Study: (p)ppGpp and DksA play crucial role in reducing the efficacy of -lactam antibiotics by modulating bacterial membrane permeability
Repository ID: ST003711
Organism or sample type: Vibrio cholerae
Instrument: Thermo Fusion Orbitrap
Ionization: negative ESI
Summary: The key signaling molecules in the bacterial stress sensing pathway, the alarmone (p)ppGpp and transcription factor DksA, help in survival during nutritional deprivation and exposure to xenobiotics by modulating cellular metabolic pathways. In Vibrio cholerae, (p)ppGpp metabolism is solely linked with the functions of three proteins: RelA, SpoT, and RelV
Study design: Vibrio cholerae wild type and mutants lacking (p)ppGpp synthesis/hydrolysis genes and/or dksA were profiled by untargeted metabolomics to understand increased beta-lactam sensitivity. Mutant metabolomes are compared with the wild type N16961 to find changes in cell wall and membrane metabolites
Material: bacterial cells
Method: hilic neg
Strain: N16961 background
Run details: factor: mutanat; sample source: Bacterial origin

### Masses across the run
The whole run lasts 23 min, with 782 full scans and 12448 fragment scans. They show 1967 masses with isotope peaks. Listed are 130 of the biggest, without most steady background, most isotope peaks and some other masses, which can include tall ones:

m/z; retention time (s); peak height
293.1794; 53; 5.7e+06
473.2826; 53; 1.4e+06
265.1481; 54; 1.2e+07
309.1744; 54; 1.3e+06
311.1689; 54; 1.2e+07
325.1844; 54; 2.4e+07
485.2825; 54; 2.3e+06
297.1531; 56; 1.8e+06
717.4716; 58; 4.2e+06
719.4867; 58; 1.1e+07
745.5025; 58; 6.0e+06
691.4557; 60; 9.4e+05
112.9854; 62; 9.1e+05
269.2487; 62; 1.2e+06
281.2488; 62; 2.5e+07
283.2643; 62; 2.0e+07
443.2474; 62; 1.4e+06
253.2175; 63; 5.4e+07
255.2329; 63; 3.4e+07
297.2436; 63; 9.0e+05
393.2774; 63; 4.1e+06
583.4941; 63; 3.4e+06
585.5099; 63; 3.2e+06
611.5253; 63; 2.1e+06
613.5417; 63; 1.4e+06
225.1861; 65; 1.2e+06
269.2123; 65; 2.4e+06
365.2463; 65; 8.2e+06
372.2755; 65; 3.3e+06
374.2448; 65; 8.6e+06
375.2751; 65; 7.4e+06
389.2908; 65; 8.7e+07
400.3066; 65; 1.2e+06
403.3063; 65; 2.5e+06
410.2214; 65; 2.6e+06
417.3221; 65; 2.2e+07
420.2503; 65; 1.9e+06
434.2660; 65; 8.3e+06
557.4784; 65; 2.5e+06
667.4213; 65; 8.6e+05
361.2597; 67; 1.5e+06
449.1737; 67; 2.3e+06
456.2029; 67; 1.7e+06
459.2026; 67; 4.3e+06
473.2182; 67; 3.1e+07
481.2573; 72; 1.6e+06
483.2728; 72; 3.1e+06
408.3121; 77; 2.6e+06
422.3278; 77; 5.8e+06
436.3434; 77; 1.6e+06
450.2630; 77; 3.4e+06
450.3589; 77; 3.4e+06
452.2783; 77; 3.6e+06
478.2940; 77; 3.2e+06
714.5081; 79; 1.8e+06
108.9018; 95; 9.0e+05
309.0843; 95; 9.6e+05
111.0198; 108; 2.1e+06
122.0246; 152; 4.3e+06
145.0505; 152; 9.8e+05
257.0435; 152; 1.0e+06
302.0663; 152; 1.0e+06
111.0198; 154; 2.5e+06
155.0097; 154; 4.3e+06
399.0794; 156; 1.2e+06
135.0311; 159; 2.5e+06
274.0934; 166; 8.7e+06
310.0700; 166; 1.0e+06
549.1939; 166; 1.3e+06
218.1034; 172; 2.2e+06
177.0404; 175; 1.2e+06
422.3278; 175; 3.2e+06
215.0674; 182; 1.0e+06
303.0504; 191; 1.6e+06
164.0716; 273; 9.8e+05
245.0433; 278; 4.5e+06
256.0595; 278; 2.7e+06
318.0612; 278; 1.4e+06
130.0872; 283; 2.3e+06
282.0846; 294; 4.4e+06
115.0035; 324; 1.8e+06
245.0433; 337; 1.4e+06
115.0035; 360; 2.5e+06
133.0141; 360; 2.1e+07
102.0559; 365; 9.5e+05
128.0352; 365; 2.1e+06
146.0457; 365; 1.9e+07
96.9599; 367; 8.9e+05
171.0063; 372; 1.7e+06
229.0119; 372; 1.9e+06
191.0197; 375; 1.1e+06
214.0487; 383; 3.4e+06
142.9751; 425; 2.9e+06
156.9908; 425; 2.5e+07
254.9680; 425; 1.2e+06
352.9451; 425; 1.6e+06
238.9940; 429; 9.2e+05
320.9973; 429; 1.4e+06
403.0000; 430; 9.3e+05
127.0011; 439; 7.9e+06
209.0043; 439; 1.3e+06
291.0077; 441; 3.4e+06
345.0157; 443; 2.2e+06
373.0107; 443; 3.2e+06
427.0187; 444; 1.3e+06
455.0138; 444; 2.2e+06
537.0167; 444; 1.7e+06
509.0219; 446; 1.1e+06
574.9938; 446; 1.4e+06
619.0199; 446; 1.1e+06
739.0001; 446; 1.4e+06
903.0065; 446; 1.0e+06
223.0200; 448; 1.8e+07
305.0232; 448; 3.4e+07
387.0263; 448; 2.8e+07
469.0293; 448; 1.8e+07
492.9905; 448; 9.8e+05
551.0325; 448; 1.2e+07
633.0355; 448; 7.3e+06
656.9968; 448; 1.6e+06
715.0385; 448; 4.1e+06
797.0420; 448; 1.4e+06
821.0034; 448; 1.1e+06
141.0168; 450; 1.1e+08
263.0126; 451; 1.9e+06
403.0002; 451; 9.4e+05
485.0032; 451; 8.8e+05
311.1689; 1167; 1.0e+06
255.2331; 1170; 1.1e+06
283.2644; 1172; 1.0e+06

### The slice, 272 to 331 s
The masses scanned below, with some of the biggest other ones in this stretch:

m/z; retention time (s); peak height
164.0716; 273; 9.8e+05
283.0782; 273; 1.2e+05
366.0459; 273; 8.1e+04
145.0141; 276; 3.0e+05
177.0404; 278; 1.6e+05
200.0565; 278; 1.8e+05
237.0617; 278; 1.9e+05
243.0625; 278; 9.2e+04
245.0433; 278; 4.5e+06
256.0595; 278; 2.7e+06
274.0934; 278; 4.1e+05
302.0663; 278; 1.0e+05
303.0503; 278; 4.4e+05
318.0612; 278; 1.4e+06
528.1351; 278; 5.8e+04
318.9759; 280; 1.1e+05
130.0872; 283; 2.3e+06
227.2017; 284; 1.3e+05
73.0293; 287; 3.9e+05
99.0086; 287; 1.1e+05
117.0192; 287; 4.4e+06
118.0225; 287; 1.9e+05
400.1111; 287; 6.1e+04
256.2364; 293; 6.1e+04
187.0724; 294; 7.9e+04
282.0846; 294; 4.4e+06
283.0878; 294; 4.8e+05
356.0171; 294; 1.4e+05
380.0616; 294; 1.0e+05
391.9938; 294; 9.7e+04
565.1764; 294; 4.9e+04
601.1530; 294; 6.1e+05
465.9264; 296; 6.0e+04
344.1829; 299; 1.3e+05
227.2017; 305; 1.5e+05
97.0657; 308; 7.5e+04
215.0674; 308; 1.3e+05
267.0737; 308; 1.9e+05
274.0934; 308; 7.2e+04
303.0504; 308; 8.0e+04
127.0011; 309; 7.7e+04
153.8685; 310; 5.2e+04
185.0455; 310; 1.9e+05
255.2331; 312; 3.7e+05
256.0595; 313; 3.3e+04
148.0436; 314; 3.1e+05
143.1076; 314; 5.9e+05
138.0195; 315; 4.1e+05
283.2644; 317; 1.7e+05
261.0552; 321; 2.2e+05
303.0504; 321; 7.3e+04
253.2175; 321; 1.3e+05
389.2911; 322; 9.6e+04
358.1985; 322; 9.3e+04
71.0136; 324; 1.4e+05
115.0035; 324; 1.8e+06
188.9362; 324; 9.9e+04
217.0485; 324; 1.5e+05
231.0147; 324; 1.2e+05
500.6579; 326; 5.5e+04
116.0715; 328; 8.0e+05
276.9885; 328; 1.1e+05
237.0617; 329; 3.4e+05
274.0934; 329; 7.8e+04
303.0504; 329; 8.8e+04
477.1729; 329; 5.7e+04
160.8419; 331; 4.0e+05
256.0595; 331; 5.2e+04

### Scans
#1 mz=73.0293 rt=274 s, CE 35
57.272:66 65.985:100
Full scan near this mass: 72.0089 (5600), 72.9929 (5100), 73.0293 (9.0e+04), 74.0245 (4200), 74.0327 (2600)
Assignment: Composition C3H5O2-; not identified further. Possibly formed in the source. Some main peaks are unassigned, so the spectrum may be mixed.

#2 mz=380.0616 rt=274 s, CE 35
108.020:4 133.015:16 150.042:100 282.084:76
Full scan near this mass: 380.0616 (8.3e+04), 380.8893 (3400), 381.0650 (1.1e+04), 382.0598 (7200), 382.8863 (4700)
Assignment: Neutral losses: H3PO4 to 282.084. No confident formula. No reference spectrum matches.

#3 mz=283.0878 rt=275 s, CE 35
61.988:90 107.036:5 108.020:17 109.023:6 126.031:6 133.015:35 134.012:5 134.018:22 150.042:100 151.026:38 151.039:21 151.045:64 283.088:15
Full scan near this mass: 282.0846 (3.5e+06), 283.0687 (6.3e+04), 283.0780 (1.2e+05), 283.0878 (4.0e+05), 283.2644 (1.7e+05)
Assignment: Composition C10H12N5O5-; not identified further. What was isolated is the M+1 isotope of that ion.

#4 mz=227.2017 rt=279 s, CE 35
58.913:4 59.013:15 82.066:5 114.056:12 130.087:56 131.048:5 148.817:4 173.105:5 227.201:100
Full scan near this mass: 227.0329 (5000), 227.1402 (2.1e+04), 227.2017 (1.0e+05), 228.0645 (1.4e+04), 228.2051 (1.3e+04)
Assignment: C14H27O2-; most likely C14H28O2 as [M-H]-. No structure assigned.

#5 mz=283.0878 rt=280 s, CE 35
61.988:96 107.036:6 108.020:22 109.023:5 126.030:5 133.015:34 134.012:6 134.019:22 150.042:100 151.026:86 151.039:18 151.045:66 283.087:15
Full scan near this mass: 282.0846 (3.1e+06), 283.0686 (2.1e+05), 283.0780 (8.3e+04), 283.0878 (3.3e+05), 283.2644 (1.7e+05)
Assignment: Composition C10H12N5O5-; not identified further. What was isolated is the M+1 isotope of that ion. The spectrum may be mixed.

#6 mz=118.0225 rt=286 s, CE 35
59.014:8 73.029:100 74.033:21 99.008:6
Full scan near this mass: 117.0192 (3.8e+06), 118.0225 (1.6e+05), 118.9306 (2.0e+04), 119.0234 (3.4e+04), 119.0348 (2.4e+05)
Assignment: [M-H]- of C4H6O4, probably Succinic acid, O=C(O)CCC(=O)O. What was isolated is the M+1 isotope of that ion.

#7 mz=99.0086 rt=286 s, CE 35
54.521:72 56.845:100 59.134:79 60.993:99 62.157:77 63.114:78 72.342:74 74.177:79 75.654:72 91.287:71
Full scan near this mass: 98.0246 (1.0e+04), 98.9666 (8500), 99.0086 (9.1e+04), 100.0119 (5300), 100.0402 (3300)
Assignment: Best ion formula, uncertain: C4H3O3-. A better scan would help confirm this. Some main peaks are unassigned, so the spectrum may be mixed.

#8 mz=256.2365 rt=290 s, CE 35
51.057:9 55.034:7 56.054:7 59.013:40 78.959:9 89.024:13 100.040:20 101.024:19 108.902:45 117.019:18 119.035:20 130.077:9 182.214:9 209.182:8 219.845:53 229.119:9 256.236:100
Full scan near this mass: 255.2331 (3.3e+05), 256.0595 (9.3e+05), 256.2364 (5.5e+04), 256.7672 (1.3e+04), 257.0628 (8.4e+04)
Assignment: Best ion formula, uncertain: C16H31O2-. What was isolated is the M+1 isotope of that ion. The spectrum may be mixed.

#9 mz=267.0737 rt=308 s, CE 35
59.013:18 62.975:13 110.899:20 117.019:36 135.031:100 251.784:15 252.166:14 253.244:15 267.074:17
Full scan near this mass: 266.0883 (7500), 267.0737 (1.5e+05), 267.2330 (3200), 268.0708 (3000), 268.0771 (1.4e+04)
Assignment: [M-H]- of C10H12N4O5; a weak lead is Inosine, O=c1nc[nH]c2c1ncn2C1OC(CO)C(O)C1O or something close to it.
Fragment ions: 59.013 C2H3O2-; 117.019 C4H5O4-; 135.031 C5H3N4O-; 267.074 C10H11N4O5- precursor
Structure candidates for C10H12N4O5 [M-H]-, most likely first: Inosine, O=c1nc[nH]c2c1ncn2C1OC(CO)C(O)C1O: 34%; Allopurinol riboside, OCC1OC(n2ncc3c(O)ncnc32)C(O)C1O: 7%; 2-(hydroxymethyl)-5-(7H-purin-6-yloxy)oxolane-3,4-diol, OCC1OC(Oc2ncnc3nc[nH]c23)C(O)C1O: 4%; not listed: 55%

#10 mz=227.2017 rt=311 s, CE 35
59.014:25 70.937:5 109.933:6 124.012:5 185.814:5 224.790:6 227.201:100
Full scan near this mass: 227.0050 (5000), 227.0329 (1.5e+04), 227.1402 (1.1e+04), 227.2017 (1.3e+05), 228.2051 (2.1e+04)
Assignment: Composition C14H27O2-; not identified further.

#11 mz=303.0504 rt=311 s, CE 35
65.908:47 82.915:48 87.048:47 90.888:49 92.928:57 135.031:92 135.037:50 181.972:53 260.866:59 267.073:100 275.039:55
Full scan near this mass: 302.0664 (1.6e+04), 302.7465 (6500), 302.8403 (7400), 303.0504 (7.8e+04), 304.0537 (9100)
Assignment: Appears at about the same time as scan 9, and together they fit one molecule, C10H12N4O5, as [M-H]- there and [M+Cl]- here. That would make the ion C10H12ClN4O5-.

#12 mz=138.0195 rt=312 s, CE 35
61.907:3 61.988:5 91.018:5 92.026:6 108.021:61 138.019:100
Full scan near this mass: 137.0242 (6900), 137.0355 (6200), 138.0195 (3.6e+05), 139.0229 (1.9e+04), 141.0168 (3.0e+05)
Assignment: C6H4NO3-; most likely C6H5NO3 as [M-H]-. No structure assigned.

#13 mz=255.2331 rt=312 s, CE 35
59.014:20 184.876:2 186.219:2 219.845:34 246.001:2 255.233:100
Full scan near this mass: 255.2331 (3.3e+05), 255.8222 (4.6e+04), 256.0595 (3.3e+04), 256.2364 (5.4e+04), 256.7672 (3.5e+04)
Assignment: C16H31O2-; most likely C16H32O2 as [M-H]-. No structure assigned.

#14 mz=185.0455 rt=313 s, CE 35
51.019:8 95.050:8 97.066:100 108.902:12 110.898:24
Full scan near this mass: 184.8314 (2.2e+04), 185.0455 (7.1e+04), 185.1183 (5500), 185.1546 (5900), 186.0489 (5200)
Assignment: C8H9O5-; most likely C8H10O5 as [M-H]-. No structure assigned.
Fragment ions: 95.050 C6H7O-; 97.066 C6H9O-

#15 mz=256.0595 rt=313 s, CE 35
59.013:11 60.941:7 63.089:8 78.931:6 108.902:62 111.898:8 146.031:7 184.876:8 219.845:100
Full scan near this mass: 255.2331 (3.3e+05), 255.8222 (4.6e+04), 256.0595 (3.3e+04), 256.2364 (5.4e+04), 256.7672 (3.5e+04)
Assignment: Likely inorganic or metal-containing ion. The spectrum may be mixed.

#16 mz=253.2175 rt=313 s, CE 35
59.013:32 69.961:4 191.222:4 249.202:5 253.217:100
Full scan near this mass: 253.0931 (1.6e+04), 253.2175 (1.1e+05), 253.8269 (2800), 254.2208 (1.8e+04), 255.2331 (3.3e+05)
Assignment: C16H29O2-; most likely C16H30O2 as [M-H]-. No structure assigned.
Fragment ions: 59.013 C2H3O2-; 253.217 C16H29O2- precursor
Structure candidates for C16H30O2 [M-H]-, most likely first: 11Z-Tetradecenyl acetate, CCC=CCCCCCCCCCCOC(C)=O: 25%; 12-methyltridec-11-enyl acetate, CC(=O)OCCCCCCCCCCC=C(C)C: 5%; not listed: 70%

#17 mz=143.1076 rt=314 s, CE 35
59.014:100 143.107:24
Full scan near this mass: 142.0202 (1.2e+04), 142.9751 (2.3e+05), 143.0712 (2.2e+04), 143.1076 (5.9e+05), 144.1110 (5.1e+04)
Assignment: C8H15O2-; most likely C8H16O2 as [M-H]-. No structure assigned.
Fragment ions: 59.014 C2H3O2-; 143.107 C8H15O2- precursor
Structure candidates for C8H16O2 [M-H]-, most likely first: Hexyl acetate, CCCCCCOC(C)=O: 25%; not listed: 75%

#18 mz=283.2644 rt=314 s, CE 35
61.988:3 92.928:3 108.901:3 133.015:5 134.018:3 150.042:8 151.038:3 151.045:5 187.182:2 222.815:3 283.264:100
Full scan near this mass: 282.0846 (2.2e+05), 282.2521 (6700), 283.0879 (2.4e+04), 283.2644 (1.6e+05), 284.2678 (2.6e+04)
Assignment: Best ion formula, uncertain: C18H35O2-.

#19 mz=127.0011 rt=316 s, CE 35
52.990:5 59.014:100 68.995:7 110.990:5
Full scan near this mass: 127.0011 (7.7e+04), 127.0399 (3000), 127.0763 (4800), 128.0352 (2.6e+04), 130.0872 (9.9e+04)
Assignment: Best ion formula, uncertain: C3H2F3O2-. Some main peaks are unassigned, so the spectrum may be mixed.

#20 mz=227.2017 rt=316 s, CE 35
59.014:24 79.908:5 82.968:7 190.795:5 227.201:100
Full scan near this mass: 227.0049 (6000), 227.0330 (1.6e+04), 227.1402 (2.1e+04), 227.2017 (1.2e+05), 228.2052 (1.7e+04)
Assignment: C14H27O2-; most likely C14H28O2 as [M-H]-. No structure assigned.
Fragment ions: 59.014 C2H3O2-; 227.201 C14H27O2- precursor
Structure candidates for C14H28O2 [M-H]-, most likely first: Dodecyl acetate, CCCCCCCCCCCCOC(C)=O: 25%; dodecan-6-yl acetate, CCCCCCC(CCCCC)OC(C)=O: 3%; 10-methylundecyl acetate, CC(=O)OCCCCCCCCCC(C)C: 3%; not listed: 69%

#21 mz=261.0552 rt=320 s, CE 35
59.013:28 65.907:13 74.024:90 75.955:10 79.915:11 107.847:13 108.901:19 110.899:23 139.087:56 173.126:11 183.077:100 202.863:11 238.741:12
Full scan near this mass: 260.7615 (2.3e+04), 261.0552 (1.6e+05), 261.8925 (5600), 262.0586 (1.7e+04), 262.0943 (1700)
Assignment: C9H13N2O5S-; most likely C9H14N2O5S as [M-H]-. No structure assigned. Likely class: Carboxylic acids and derivatives.
Fragment ions: 59.013 C2H3O2-; 74.024 C2H4NO2-; 139.087 C7H11N2O-; 183.077 C8H11N2O3-
Structure candidates for C9H14N2O5S [M-H]-, most likely first: O=C(O)CNC(=O)C1CCSCC(C(=O)O)N1 (in silico): 13%; O=C(O)C(CS)NC(=O)C1CCCN1C(=O)O (in silico): 4%; not listed: 83%

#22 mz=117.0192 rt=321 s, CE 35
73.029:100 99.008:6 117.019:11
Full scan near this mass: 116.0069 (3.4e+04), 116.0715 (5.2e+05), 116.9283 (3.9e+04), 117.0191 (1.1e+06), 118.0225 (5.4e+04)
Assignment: C4H5O4-; most likely C4H6O4 as [M-H]-. No structure assigned.
Fragment ions: 73.029 C3H5O2-; 99.008 C4H3O3-; 117.019 C4H5O4- precursor
Structure candidates for C4H6O4 [M-H]-, most likely first: Succinic acid, O=C(O)CCC(=O)O: 36%; not listed: 64%

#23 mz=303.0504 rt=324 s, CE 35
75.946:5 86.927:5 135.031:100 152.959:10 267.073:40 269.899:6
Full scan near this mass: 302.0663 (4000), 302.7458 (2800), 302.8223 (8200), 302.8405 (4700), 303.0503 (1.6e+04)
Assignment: Composition C10H12ClN4O5-; not identified further.
Fragment ions: 135.031 C5H3N4O-; 152.959 C3H2ClO5-; 267.073 C10H11N4O5-
Structure candidates for C10H12N4O5 [M+Cl]-, most likely first: Inosine, O=c1nc[nH]c2c1ncn2C1OC(CO)C(O)C1O: 13%; Allopurinol riboside, OCC1OC(n2ncc3c(O)ncnc32)C(O)C1O: 7%; O=c1ncn(C2OC(CO)C(O)C2O)c2nc[nH]c12: 4%; not listed: 76%

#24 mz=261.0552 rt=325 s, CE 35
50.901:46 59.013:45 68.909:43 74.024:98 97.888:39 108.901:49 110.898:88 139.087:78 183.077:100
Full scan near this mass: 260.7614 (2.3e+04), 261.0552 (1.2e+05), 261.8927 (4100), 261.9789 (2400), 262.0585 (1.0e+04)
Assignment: C9H13N2O5S-; most likely C9H14N2O5S as [M-H]-. No structure assigned.
Fragment ions: 59.013 C2H3O2-; 74.024 C2H4NO2-; 139.087 C7H11N2O-; 183.077 C8H11N2O3-
Structure candidates for C9H14N2O5S [M-H]-, most likely first: O=C(O)CNC(=O)C1CCSCC(C(=O)O)N1 (in silico): 13%; O=C(O)C(CS)NC(=O)C1CCCN1C(=O)O (in silico): 4%; not listed: 83%

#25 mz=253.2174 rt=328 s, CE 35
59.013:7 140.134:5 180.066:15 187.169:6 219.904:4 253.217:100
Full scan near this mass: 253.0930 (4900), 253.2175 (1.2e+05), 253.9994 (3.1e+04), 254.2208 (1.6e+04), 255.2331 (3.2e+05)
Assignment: Best ion formula, uncertain: C16H29O2-.

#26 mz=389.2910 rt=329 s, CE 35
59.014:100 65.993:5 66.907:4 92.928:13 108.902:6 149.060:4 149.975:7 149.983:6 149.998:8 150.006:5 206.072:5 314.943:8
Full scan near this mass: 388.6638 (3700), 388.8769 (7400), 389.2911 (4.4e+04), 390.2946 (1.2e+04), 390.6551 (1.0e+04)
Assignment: Best ion formula, uncertain: C21H41O6-. A better scan would help confirm this.
Fragment ions: 59.014 C2H3O2-; 149.060 C9H9O2-

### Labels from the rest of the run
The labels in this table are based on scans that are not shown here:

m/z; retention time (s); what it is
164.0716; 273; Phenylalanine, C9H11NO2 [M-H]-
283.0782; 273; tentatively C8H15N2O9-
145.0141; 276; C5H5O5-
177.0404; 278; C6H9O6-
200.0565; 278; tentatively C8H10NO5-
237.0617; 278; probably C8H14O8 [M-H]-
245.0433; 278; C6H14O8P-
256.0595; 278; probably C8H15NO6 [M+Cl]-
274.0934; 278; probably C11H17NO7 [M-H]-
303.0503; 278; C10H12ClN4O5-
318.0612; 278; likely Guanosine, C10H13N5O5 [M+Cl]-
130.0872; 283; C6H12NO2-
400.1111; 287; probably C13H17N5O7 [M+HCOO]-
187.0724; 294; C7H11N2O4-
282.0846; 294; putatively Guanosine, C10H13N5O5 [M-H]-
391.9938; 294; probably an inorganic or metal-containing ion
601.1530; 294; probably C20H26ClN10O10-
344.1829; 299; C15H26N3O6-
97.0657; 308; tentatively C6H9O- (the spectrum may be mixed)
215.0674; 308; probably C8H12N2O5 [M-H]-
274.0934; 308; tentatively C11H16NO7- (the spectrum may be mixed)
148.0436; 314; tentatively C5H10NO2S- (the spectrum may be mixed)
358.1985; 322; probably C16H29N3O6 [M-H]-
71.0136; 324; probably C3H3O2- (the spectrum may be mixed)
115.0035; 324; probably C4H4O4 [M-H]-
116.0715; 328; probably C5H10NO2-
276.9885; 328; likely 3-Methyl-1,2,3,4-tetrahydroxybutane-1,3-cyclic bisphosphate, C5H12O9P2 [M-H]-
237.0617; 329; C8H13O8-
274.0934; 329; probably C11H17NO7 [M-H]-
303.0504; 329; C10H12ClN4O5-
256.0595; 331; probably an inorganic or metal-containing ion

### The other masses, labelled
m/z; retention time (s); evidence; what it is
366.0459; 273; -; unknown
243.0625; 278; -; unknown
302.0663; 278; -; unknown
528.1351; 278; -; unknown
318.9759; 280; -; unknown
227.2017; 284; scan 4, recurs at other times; probably C14H28O2 [M-H]- (perhaps background, or a peak's tail)
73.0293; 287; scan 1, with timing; C3H5O2-, probably an in-source fragment of the molecule that gives 117.0192 (C4H6O4)
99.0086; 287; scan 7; tentatively C4H3O3- (the spectrum may be mixed)
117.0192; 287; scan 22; probably C4H6O4 [M-H]-
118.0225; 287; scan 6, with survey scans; probably an isotope peak of 117.0192
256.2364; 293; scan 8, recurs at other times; perhaps an isotope peak of C16H31O2- (perhaps background, or a peak's tail)
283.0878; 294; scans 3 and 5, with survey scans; probably an isotope peak of 282.0846
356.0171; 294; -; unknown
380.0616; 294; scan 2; unknown
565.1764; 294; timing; probably [2M-H]- of the molecule that gives 282.0846 (putatively Guanosine)
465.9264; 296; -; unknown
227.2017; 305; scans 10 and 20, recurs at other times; probably C14H28O2 [M-H]- (perhaps background, or a peak's tail)
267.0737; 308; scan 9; tentatively Inosine or an isomer, C10H12N4O5 [M-H]-
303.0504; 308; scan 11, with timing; probably [M+Cl]- of the molecule that gives 267.0737 (tentatively Inosine or an isomer)
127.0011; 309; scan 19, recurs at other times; tentatively C3H2F3O2- (the spectrum may be mixed) (perhaps background, or a peak's tail)
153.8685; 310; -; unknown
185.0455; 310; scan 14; probably C8H10O5 [M-H]-
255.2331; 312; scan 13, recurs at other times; probably C16H32O2 [M-H]- (perhaps background, or a peak's tail)
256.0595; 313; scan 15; probably an inorganic or metal-containing ion
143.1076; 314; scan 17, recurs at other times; probably C8H16O2 [M-H]- (perhaps background, or a peak's tail)
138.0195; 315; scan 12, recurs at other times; probably C6H5NO3 [M-H]- (perhaps background, or a peak's tail)
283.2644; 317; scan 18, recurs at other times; tentatively C18H35O2- (perhaps background, or a peak's tail)
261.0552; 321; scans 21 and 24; probably C9H14N2O5S [M-H]-
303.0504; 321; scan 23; C10H12ClN4O5-
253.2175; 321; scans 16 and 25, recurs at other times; probably C16H30O2 [M-H]- (perhaps background, or a peak's tail)
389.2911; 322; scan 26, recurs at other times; tentatively C21H41O6- (perhaps background, or a peak's tail)
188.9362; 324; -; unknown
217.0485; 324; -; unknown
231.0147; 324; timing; probably [2M-H]- of the molecule that gives 115.0035 (C4H4O4)
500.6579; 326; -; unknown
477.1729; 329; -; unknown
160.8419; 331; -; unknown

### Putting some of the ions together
- At 287 s, 2 masses probably come from one molecule, C4H6O4: 117.0192 [M-H]- and 73.0293 fragment.
- At 294 s, 2 masses probably come from one molecule, putatively Guanosine (C10H13N5O5): 282.0846 [M-H]- and 565.1764 [2M-H]-.
- At 308 s, 2 masses probably come from one molecule, tentatively Inosine or an isomer (C10H12N4O5): 267.0737 [M-H]- and 303.0504 [M+Cl]-.
- At 324 s, 2 masses probably come from one molecule, C4H4O4: 115.0035 [M-H]- and 231.0147 [2M-H]-.